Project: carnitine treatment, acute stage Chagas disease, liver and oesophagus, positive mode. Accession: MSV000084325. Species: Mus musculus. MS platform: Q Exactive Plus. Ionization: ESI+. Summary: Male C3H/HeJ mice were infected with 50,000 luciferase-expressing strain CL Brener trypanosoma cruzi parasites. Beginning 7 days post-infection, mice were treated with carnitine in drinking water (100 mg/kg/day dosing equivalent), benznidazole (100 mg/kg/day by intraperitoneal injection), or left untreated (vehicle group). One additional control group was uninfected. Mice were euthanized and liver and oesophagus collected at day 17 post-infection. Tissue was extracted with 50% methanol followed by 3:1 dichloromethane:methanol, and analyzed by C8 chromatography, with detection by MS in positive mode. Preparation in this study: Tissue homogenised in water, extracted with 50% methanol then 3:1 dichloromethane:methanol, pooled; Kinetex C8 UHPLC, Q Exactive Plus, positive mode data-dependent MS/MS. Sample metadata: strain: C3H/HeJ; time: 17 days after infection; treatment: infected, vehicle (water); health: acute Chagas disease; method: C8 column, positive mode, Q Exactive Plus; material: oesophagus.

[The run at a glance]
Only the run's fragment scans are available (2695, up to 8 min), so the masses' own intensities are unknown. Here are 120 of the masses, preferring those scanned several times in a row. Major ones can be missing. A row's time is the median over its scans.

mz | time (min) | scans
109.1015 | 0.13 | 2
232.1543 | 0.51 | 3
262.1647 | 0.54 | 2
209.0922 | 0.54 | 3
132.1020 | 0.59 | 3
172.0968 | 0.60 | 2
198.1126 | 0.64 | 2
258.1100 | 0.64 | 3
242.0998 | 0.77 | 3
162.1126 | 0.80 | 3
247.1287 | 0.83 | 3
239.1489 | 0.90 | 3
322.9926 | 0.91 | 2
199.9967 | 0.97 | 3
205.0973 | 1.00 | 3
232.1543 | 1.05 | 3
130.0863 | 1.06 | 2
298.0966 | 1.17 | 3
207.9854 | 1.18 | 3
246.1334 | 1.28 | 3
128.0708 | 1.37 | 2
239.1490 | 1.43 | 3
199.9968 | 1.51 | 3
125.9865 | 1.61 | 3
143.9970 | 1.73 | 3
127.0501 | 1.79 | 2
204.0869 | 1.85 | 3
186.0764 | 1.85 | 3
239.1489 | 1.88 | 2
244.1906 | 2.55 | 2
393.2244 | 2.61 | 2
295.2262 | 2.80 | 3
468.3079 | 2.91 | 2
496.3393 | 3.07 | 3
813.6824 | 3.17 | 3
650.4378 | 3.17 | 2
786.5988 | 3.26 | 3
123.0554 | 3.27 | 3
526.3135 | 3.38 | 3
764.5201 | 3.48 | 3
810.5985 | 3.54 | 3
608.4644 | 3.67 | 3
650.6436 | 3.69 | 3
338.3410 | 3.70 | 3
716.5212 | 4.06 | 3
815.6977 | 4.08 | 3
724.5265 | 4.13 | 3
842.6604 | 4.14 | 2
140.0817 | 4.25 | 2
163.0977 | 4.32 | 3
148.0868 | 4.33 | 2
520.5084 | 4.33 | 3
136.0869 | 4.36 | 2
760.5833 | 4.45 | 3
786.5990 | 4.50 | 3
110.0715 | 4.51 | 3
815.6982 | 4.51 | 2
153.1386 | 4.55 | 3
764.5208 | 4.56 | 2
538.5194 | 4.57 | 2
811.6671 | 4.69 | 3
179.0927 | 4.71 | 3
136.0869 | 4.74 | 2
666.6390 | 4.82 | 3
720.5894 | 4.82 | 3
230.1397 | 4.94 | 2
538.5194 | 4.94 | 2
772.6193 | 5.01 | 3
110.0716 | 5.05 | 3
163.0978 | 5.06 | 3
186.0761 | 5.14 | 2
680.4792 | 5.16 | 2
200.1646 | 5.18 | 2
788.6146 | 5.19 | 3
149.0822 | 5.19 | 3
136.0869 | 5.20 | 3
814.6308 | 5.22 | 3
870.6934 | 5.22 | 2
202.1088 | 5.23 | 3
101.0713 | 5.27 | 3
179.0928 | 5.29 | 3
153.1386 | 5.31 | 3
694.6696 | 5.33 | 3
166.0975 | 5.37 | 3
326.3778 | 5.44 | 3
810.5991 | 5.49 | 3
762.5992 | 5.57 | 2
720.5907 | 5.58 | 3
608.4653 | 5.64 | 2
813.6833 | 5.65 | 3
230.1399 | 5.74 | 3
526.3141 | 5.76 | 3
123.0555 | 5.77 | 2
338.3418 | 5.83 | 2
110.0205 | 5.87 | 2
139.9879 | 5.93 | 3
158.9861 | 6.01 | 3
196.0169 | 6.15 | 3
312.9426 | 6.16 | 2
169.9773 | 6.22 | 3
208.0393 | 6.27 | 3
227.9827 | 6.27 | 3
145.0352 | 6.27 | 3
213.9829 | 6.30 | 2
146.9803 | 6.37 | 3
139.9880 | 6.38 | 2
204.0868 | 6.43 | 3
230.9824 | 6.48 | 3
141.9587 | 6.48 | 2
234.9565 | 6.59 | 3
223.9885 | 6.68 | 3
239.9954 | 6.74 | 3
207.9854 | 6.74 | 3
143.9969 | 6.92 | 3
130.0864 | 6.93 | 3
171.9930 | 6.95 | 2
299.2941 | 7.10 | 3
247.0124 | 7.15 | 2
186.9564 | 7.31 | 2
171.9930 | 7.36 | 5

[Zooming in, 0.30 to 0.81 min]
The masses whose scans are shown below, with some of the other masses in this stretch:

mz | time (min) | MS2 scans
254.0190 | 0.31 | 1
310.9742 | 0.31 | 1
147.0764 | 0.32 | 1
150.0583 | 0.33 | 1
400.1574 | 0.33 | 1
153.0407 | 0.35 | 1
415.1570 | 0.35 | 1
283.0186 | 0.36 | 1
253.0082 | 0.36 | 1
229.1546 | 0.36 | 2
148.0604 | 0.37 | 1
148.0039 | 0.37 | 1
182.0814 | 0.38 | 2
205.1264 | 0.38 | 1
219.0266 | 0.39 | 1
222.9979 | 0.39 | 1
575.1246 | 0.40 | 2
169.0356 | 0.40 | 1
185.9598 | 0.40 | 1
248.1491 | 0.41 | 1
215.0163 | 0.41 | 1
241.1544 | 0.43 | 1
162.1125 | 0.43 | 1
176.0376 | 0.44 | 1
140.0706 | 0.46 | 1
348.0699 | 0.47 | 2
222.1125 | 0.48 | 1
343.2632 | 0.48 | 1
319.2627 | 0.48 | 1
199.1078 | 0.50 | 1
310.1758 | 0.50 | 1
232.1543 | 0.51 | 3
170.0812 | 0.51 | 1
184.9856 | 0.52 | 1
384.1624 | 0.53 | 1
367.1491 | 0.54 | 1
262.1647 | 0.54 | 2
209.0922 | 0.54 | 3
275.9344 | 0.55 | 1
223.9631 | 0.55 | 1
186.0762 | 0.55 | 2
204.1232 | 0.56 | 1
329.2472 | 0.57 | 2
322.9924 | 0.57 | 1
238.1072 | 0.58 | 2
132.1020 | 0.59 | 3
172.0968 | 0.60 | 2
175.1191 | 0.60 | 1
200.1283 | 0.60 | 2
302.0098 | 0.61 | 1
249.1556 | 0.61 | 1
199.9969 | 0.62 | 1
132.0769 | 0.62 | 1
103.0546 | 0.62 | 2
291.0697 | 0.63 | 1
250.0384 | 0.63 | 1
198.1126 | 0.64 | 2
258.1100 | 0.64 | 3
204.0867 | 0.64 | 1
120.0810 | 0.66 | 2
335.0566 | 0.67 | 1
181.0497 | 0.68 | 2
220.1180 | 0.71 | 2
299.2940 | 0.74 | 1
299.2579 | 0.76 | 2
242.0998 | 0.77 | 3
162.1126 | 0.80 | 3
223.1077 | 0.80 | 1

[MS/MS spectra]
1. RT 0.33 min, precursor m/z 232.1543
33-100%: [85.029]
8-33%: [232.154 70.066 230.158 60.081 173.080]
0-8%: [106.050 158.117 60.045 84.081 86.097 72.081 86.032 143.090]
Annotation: Fragments are those of a acylcarnitine. Mass fits CAR 4:0, C11H21NO4, as [M+H]+. Branching and the place of the chain on the backbone are not determined.
Fragment ions: 232.154 precursor | 173.080 C8H13O4+ (C3H9N lost) | 158.117 C8H16NO2+ (C3H6O2 lost) | 106.050 C3H8NO3+ | 86.097 C5H12N+ | 85.029 C4H5O2+ | 84.081 C5H10N+ | 72.081 C4H10N+ | 70.066 C4H8N+ | 60.081 C3H10N+ | 60.045 C2H6NO+

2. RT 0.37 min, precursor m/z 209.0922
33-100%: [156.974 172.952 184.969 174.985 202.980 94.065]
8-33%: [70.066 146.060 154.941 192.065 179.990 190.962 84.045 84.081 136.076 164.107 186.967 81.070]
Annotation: Best ion formula, uncertain: C10H13N2O3+. Much of the strong signal is not assigned to this ion.

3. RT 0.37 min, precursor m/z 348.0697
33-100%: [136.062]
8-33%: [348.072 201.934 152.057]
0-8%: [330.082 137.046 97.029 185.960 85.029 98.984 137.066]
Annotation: Likely 3'-AMP, Nc1ncnc2c1ncn2C1OC(CO)C(OP(=O)(O)O)C1O or a close isomer (C10H14N5O7P, [M+H]+). Estimated probability 0.86. Likely class: Purine nucleotides.
Ranked candidates for C10H14N5O7P [M+H]+: 3'-AMP, Nc1ncnc2c1ncn2C1OC(CO)C(OP(=O)(O)O)C1O 0.42 | 2'-Adenylic acid, Nc1ncnc2c1ncn2C1OC(CO)C(O)C1OP(=O)(O)O 0.14 | adenosine 5'-monophosphate, Nc1ncnc2c1ncn2C1OC(COP(=O)(O)O)C(O)C1O 0.05 | something else 0.39
Fragment ions: 348.072 precursor | 137.046 C5H5N4O+ | 98.984 H4O4P+ | 97.029 C5H5O2+ | 85.029 C4H5O2+

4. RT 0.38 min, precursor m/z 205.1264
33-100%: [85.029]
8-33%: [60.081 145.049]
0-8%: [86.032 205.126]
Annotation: Ion formula C9H18NO4+; adduct and structure open. Estimated probability 0.98. Likely class: Carboxylic acids and derivatives. What was isolated is the M+1 isotope of that ion.

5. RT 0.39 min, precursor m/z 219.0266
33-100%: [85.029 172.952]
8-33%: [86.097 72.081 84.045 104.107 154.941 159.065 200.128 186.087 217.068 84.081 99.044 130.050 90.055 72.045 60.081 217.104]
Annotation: Low-mass fragments fit 130.050 C5H8NO3+, 99.044 C5H7O2+, 90.055 C3H8NO2+, 85.029 C4H5O2+, 84.045 C4H6NO+, 72.045 C3H6NO+. Possible markers: 85.029 (the acylcarnitine marker), 84.045 (glutamate or glutamine fragment).

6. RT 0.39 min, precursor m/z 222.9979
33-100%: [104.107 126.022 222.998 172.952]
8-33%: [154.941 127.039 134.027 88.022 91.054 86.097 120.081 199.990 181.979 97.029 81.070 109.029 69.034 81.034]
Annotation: Unassigned.

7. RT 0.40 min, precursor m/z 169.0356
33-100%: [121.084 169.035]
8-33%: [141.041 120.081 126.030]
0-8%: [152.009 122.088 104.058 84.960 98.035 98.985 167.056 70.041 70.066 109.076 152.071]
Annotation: Best ion formula, uncertain: C5H5N4O3+. Much of the strong signal is not assigned to this ion.

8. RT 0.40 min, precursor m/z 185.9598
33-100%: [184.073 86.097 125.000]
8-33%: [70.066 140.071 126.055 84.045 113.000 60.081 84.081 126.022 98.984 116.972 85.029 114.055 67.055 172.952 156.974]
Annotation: Unassigned.

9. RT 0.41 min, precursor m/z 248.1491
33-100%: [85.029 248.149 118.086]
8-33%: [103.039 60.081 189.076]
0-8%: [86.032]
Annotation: CAR 4:0;O, C11H21NO5, [M+H]+; acylcarnitine by its class-specific fragments.
Fragment ions: 248.149 precursor | 189.076 C8H13O5+ (C3H9N lost) | 118.086 C5H12NO2+ | 103.039 C4H7O3+ | 85.029 C4H5O2+ | 60.081 C3H10N+

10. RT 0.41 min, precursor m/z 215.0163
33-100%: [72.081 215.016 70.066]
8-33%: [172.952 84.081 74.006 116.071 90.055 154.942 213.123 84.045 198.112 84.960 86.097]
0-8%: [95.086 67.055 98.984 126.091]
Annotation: No annotation.

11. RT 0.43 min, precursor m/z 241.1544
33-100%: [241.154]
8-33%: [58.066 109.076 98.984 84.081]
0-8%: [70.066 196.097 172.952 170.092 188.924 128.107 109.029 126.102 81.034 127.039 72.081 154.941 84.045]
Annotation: Precursor loses C2H7N to 196.097. Low-mass fragments fit 170.092 C7H12N3O2+, 109.076 C6H9N2+, 84.081 C5H10N+, 84.045 C4H6NO+, 81.034 C5H5O+, 72.081 C4H10N+, 70.066 C4H8N+, 58.066 C3H8N+. Possible markers: 84.081 (lysine or pipecolate immonium), 84.045 (glutamate or glutamine fragment), 70.066 (proline immonium).

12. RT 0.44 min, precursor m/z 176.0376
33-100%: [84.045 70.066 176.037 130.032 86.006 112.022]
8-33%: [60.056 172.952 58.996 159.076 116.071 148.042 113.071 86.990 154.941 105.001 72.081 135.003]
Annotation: Ion formula C6H10NO3S+; adduct and structure open. Estimated probability 0.99. Likely class: Carboxylic acids and derivatives.
Fragment ions: 176.037 precursor | 148.042 C5H10NO2S+ (CO lost) | 130.032 C5H8NOS+ (CH2O2 lost) | 116.071 C5H10NO2+ (COS lost) | 112.022 C5H6NS+ (CH2O2 + H2O lost) | 105.001 C3H5O2S+ (C3H5NO lost) | 86.990 C3H3OS+ (C3H7NO2 lost) | 86.006 C3H4NS+ (C3H6O3 lost) | 84.045 C4H6NO+ (C2H4O2S lost) | 72.081 C4H10N+ | 70.066 C4H8N+ | 58.996 C2H3S+

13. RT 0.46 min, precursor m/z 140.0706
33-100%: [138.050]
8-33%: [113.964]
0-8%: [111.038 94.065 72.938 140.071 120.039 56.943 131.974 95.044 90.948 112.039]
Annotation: Best ion formula, uncertain: C7H10NO2+. This scan alone may not settle the call. Much of the strong signal is not assigned to this ion.

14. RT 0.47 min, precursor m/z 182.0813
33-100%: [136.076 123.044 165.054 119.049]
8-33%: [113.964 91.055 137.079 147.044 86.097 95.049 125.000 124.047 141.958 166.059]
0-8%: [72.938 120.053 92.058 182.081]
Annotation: Ion formula C9H12NO3+; adduct and structure open. Estimated probability 1.00. Likely class: Carboxylic acids and derivatives.
Fragment ions: 182.081 precursor | 165.054 C9H9O3+ (NH3 lost) | 147.044 C9H7O2+ (H2O + NH3 lost) | 136.076 C8H10NO+ (CH2O2 lost) | 123.044 C7H7O2+ (C2H5NO lost) | 119.049 C8H7O+ (CH5NO2 lost) | 95.049 C6H7O+ (C3H5NO2 lost) | 91.055 C7H7+ (C2H5NO3 lost)

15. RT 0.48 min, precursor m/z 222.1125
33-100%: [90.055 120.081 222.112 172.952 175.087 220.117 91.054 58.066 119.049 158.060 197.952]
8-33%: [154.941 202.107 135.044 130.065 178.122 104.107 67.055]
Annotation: Best ion formula, uncertain: C12H16NO3+. This scan alone may not settle the call. Estimated probability 0.84.
Fragment ions: 222.112 precursor | 178.122 C11H16NO+ (CO2 lost) | 158.060 C10H8NO+ | 135.044 C8H7O2+ (C4H9NO lost) | 130.065 C9H8N+ (C3H8O3 lost) | 120.081 C8H10N+ | 119.049 C8H7O+ | 91.054 C7H7+ | 90.055 C3H8NO2+ | 67.055 C5H7+ | 58.066 C3H8N+

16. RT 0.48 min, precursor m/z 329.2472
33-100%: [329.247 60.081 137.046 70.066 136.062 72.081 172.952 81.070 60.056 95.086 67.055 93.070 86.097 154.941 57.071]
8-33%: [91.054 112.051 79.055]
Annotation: Low-mass fragments fit 112.051 C4H6N3O+, 95.086 C7H11+, 93.070 C7H9+, 91.054 C7H7+, 86.097 C5H12N+, 81.070 C6H9+, 79.055 C6H7+, 72.081 C4H10N+, 70.066 C4H8N+, 67.055 C5H7+, 60.081 C3H10N+, 57.071 C4H9+. Possible markers: 91.054 (benzyl or tropylium), 86.097 (leucine or isoleucine immonium), 70.066 (proline immonium).

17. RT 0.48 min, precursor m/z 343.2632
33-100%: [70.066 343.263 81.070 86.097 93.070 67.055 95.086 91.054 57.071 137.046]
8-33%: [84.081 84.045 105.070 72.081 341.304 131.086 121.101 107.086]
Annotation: Low-mass fragments fit 131.086 C10H11+, 121.101 C9H13+, 107.086 C8H11+, 105.070 C8H9+, 95.086 C7H11+, 93.070 C7H9+, 91.054 C7H7+, 86.097 C5H12N+, 84.081 C5H10N+, 84.045 C4H6NO+, 81.070 C6H9+, 72.081 C4H10N+, 70.066 C4H8N+, 67.055 C5H7+, 57.071 C4H9+. Possible markers: 91.054 (benzyl or tropylium), 86.097 (leucine or isoleucine immonium), 84.081 (lysine or pipecolate immonium).

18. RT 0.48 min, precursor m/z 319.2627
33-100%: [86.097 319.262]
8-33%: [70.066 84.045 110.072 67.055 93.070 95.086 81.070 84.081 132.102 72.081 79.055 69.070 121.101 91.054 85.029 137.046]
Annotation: Low-mass fragments fit 121.101 C9H13+, 95.086 C7H11+, 93.070 C7H9+, 91.054 C7H7+, 86.097 C5H12N+, 85.029 C4H5O2+, 84.081 C5H10N+, 84.045 C4H6NO+, 81.070 C6H9+, 79.055 C6H7+, 72.081 C4H10N+, 70.066 C4H8N+, 69.070 C5H9+, 67.055 C5H7+. Possible markers: 91.054 (benzyl or tropylium), 86.097 (leucine or isoleucine immonium), 84.081 (lysine or pipecolate immonium).

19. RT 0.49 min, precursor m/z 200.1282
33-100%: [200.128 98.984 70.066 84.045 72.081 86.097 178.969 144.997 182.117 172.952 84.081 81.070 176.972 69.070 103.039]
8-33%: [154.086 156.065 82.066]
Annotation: Best ion formula, uncertain: C10H18NO3+. Estimated probability 0.87.
Fragment ions: 200.128 precursor | 182.117 C10H16NO2+ (H2O lost) | 156.065 C7H10NO3+ (C3H8 lost) | 154.086 C8H12NO2+ (C2H6O lost) | 103.039 C4H7O3+ (C6H11N lost) | 86.097 C5H12N+ | 84.081 C5H10N+ | 84.045 C4H6NO+ | 82.066 C5H8N+ | 81.070 C6H9+ | 72.081 C4H10N+ | 70.066 C4H8N+ | 69.070 C5H9+

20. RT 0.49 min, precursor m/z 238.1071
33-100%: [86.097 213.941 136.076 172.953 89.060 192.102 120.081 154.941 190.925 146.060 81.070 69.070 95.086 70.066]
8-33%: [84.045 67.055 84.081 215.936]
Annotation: Best ion formula, uncertain: C12H16NO4+. Estimated probability 0.54.
Fragment ions: 192.102 C11H14NO2+ (CH2O2 lost) | 146.060 C9H8NO+ (C3H8O3 lost) | 136.076 C8H10NO+ | 120.081 C8H10N+ | 95.086 C7H11+ | 89.060 C4H9O2+ | 86.097 C5H12N+ | 84.081 C5H10N+ | 84.045 C4H6NO+ | 81.070 C6H9+ | 70.066 C4H8N+ | 69.070 C5H9+ | 67.055 C5H7+

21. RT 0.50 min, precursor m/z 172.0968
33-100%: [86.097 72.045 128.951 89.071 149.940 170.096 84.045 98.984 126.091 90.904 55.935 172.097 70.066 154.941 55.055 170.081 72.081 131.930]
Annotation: Ion formula C8H14NO3+; adduct and structure open. Estimated probability 0.99.
Fragment ions: 172.097 precursor | 126.091 C7H12NO+ (CH2O2 lost) | 86.097 C5H12N+ (C3H2O3 lost) | 84.045 C4H6NO+ (C4H8O2 lost) | 72.081 C4H10N+ | 72.045 C3H6NO+ | 70.066 C4H8N+ | 55.055 C4H7+

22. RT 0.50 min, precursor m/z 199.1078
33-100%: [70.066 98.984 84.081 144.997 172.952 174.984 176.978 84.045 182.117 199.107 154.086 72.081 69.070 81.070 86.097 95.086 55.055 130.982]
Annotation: Best ion formula, uncertain: C9H15N2O3+. Estimated probability 0.79.
Fragment ions: 199.107 precursor | 154.086 C8H12NO2+ (CH3NO lost) | 95.086 C7H11+ | 86.097 C5H12N+ | 84.081 C5H10N+ | 84.045 C4H6NO+ | 81.070 C6H9+ | 72.081 C4H10N+ | 70.066 C4H8N+ | 69.070 C5H9+ | 55.055 C4H7+

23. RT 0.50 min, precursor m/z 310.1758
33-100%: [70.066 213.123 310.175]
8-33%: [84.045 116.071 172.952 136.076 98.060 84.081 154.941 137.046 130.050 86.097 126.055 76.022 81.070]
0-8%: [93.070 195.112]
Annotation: [M+H]+ of C15H23N3O4; a weak lead is Pro-Pro-Pro, O=C(O)C1CCCN1C(=O)C1CCCN1C(=O)C1CCCN1 or something close to it. Estimated probability 0.69. Likely class: Polypeptides.
Fragment ions: 310.175 precursor | 213.123 C10H17N2O3+ (C5H7NO lost) | 136.076 C8H10NO+ | 130.050 C5H8NO3+ | 126.055 C6H8NO2+ | 116.071 C5H10NO2+ | 98.060 C5H8NO+ | 93.070 C7H9+ | 86.097 C5H12N+ | 84.081 C5H10N+ | 84.045 C4H6NO+ | 81.070 C6H9+ | 70.066 C4H8N+

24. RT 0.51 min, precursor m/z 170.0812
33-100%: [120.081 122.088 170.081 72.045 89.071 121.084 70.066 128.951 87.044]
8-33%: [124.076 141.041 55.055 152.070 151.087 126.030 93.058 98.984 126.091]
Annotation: Likely formula C8H11NO3 ([M+H]+, ion C8H12NO3+). This scan alone may not settle the call. Estimated probability 0.79.
Ranked candidates for C8H11NO3 [M+H]+: pyridoxine, Cc1ncc(CO)c(CO)c1O 0.18 | 1-(2-hydroxyethyl)-5-(hydroxymethyl)pyrrole-2-carbaldehyde, O=Cc1ccc(CO)n1CCO 0.04 | something else 0.78
Fragment ions: 170.081 precursor | 152.070 C8H10NO2+ (H2O lost) | 126.091 C7H12NO+ (CO2 lost) | 124.076 C7H10NO+ (CH2O2 lost) | 93.058 C6H7N+• | 87.044 C4H7O2+ (C4H5NO lost) | 72.045 C3H6NO+ (C5H6O2 lost) | 70.066 C4H8N+ | 55.055 C4H7+

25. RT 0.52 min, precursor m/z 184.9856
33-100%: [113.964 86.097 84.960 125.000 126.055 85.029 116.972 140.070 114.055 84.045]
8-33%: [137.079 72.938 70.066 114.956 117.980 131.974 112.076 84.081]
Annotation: Unassigned.

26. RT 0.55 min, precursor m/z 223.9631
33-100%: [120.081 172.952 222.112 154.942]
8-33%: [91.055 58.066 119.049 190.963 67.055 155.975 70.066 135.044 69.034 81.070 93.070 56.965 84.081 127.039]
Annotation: Unassigned.

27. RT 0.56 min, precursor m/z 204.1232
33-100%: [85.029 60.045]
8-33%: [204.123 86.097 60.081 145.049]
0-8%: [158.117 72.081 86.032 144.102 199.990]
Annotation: Ion formula C9H18NO4+; adduct and structure open. Estimated probability 1.00.
Fragment ions: 204.123 precursor | 158.117 C8H16NO2+ (CH2O2 lost) | 145.049 C6H9O4+ (C3H9N lost) | 86.097 C5H12N+ | 85.029 C4H5O2+ | 72.081 C4H10N+ | 60.081 C3H10N+ | 60.045 C2H6NO+

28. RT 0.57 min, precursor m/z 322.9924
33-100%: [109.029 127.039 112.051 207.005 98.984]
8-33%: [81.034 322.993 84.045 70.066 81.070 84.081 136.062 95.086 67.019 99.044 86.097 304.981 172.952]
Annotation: Low-mass fragments fit 112.051 C4H6N3O+, 99.044 C5H7O2+, 95.086 C7H11+, 86.097 C5H12N+, 84.081 C5H10N+, 84.045 C4H6NO+, 81.070 C6H9+, 81.034 C5H5O+, 70.066 C4H8N+, 67.019 C4H3O+.

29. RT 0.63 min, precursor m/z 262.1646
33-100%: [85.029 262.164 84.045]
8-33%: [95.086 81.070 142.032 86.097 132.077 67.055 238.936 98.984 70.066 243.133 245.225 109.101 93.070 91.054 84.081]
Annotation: Level 3: CAR 5:0;O | C12H23NO5 | [M+H]+.
Fragment ions: 262.164 precursor | 109.101 C8H13+ | 95.086 C7H11+ | 93.070 C7H9+ | 91.054 C7H7+ | 86.097 C5H12N+ | 85.029 C4H5O2+ | 84.081 C5H10N+ | 84.045 C4H6NO+ | 81.070 C6H9+ | 70.066 C4H8N+ | 67.055 C5H7+

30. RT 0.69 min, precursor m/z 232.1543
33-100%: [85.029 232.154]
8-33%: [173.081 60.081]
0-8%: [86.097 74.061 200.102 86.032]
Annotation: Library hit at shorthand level: CAR 4:0 | C11H21NO4 | [M+H]+. Belongs to acylcarnitine.
Fragment ions: 232.154 precursor | 173.081 C8H13O4+ (C3H9N lost) | 85.029 C4H5O2+ | 60.081 C3H10N+

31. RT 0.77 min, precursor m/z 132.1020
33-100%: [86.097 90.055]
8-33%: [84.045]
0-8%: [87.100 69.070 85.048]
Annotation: Ion formula C6H14NO2+; adduct and structure open. Estimated probability 1.00. Likely class: Carboxylic acids and derivatives. Possibly formed in the source.
Fragment ions: 90.055 C3H8NO2+ (C3H6 lost) | 86.097 C5H12N+ (CH2O2 lost) | 84.045 C4H6NO+ | 69.070 C5H9+ (CH5NO2 lost)

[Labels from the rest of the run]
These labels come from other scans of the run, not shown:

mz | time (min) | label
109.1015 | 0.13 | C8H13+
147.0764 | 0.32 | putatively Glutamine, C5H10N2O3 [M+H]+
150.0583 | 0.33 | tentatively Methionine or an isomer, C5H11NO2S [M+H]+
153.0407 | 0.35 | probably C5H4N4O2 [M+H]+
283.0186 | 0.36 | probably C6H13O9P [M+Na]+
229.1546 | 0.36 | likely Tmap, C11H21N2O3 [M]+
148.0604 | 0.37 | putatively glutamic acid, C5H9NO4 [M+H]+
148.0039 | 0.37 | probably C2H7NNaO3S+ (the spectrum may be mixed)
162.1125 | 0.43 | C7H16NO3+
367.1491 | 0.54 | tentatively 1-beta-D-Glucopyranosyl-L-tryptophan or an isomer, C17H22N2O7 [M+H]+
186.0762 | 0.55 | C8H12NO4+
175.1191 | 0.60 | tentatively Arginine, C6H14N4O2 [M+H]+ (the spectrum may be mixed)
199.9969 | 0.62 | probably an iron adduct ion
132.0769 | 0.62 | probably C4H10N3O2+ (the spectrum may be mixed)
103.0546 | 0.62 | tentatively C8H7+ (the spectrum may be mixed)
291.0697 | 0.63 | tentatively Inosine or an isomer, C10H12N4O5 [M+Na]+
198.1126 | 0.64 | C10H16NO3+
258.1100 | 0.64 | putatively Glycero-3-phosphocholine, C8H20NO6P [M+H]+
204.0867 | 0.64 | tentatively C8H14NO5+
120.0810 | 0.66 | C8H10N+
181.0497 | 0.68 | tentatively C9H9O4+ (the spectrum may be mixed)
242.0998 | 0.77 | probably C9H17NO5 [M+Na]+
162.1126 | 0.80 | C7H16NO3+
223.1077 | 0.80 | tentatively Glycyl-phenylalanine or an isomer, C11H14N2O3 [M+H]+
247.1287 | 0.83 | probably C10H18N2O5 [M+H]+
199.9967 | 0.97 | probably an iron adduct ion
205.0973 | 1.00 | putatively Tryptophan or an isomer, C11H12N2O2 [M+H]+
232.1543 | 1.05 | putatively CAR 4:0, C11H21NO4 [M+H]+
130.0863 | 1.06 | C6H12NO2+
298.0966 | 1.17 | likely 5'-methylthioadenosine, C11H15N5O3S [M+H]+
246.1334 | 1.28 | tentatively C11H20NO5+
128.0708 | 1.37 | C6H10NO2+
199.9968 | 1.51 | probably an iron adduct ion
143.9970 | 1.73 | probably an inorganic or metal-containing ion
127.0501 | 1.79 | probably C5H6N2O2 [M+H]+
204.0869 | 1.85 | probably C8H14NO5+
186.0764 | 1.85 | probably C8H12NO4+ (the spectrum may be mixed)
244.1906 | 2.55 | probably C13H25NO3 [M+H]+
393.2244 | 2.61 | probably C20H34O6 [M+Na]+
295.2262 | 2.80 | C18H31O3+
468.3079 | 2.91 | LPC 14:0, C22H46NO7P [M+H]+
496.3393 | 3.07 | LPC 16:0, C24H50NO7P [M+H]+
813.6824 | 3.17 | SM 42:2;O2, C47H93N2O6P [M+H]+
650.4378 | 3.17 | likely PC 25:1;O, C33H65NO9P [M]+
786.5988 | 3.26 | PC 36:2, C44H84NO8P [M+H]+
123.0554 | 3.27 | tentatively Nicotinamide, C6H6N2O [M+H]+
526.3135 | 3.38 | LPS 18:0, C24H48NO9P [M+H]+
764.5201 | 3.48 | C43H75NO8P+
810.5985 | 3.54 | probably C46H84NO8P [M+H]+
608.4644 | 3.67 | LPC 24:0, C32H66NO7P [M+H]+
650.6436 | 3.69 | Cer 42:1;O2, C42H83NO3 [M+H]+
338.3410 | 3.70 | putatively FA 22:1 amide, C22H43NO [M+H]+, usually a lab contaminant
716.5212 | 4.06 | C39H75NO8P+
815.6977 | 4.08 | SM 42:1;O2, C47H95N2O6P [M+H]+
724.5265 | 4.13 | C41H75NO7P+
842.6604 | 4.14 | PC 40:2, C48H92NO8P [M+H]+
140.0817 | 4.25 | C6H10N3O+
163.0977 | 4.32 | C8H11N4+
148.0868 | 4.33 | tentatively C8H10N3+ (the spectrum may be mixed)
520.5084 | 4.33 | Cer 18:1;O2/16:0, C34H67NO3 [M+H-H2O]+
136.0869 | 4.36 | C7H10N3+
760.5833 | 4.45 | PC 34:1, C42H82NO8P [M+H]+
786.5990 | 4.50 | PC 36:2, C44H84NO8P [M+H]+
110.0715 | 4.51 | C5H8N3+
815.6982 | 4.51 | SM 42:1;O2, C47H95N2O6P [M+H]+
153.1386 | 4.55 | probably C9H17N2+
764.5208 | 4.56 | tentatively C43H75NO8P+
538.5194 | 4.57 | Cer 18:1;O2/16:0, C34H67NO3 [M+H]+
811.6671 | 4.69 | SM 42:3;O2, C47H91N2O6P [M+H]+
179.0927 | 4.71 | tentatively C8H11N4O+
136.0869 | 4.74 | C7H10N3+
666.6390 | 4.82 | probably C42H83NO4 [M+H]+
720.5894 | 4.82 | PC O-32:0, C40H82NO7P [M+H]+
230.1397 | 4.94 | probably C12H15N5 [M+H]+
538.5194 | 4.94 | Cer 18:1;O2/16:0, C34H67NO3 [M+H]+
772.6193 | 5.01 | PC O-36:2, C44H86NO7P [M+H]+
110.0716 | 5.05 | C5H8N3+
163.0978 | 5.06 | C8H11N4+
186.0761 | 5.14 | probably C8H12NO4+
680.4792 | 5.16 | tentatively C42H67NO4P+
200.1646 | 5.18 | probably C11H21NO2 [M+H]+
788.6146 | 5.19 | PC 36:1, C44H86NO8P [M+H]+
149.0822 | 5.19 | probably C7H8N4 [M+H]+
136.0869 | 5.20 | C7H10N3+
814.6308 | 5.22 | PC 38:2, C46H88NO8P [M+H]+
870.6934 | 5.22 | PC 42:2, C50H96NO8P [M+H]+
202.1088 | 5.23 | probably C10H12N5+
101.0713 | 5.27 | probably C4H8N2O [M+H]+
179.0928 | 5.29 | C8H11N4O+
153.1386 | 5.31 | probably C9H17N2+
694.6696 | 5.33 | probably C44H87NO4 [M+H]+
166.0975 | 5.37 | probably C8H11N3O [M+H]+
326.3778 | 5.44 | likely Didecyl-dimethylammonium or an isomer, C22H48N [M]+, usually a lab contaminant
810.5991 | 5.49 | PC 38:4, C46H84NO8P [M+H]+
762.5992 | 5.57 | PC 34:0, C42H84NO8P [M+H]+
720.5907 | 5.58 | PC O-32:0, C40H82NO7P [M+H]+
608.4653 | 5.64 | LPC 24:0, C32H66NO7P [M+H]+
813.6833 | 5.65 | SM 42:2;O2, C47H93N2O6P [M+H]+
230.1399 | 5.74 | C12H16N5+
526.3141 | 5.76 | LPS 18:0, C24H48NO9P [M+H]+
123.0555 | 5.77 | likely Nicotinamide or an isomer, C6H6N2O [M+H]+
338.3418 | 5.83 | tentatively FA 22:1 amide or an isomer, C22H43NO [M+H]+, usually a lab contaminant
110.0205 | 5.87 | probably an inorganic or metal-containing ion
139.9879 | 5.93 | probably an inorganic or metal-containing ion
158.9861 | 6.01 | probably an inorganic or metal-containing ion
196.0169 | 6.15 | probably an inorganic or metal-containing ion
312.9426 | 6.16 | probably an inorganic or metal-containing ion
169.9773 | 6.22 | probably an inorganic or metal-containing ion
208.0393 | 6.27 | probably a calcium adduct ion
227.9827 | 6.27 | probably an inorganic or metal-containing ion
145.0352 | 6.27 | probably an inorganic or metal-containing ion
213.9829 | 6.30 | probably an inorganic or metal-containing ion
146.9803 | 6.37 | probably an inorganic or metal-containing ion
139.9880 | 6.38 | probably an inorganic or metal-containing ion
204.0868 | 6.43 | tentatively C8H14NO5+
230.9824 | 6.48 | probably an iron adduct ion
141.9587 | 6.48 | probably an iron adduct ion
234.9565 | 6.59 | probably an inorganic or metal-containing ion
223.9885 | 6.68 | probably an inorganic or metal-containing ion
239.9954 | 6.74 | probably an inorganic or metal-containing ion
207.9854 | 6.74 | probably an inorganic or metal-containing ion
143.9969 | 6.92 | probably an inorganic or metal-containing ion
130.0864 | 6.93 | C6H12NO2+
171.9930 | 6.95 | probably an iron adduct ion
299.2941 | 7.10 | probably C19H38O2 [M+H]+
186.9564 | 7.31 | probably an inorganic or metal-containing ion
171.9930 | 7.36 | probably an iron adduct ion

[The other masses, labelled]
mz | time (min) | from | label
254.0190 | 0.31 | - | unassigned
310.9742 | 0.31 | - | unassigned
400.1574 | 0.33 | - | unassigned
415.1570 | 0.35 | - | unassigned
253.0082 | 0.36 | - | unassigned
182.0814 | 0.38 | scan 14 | C9H12NO3+
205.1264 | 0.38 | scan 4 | perhaps an isotope peak of C9H18NO4+
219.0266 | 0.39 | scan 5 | unassigned
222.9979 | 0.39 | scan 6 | unassigned
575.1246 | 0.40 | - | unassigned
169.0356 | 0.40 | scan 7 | tentatively C5H5N4O3+ (the spectrum may be mixed)
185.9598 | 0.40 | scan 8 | unassigned
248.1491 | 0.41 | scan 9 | CAR 4:0;O, C11H21NO5 [M+H]+
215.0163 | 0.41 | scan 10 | unassigned
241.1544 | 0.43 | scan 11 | unassigned
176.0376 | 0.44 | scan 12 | C6H10NO3S+
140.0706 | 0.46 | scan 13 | tentatively C7H10NO2+ (the spectrum may be mixed)
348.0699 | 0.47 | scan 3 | likely 3'-AMP or an isomer, C10H14N5O7P [M+H]+
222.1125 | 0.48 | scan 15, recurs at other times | tentatively C12H16NO3+ (perhaps background, or a peak's tail)
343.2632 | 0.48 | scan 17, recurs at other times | unassigned (perhaps background, or a peak's tail)
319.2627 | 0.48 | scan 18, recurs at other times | unassigned (perhaps background, or a peak's tail)
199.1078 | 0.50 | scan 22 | tentatively C9H15N2O3+
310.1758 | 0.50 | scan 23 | tentatively Pro-Pro-Pro or an isomer, C15H23N3O4 [M+H]+
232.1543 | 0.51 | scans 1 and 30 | CAR 4:0, C11H21NO4 [M+H]+
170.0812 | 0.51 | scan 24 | probably C8H11NO3 [M+H]+
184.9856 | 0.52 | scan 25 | unassigned
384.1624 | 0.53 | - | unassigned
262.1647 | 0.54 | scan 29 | CAR 5:0;O, C12H23NO5 [M+H]+
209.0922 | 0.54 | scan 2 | tentatively C10H13N2O3+ (the spectrum may be mixed)
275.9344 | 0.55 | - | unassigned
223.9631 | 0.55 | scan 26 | unassigned
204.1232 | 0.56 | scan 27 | C9H18NO4+
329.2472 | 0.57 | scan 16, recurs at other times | unassigned (perhaps background, or a peak's tail)
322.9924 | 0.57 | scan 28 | unassigned
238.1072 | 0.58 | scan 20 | tentatively C12H16NO4+
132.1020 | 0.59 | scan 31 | C6H14NO2+
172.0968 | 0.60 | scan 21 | C8H14NO3+
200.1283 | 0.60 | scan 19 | tentatively C10H18NO3+
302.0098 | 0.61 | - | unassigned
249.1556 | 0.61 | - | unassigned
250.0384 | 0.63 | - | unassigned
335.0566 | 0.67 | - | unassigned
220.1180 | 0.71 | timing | probably [M+H]+ of the molecule that gives 242.0998 (C9H17NO5)
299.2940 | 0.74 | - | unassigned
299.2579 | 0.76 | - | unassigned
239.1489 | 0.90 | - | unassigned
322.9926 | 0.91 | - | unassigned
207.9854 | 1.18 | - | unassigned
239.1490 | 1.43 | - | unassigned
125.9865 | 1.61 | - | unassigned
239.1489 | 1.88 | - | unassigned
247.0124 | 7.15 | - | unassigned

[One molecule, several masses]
- At 0.77 min, 2 masses probably come from one molecule, C9H17NO5: 242.0998 [M+Na]+ and 220.1180 [M+H]+.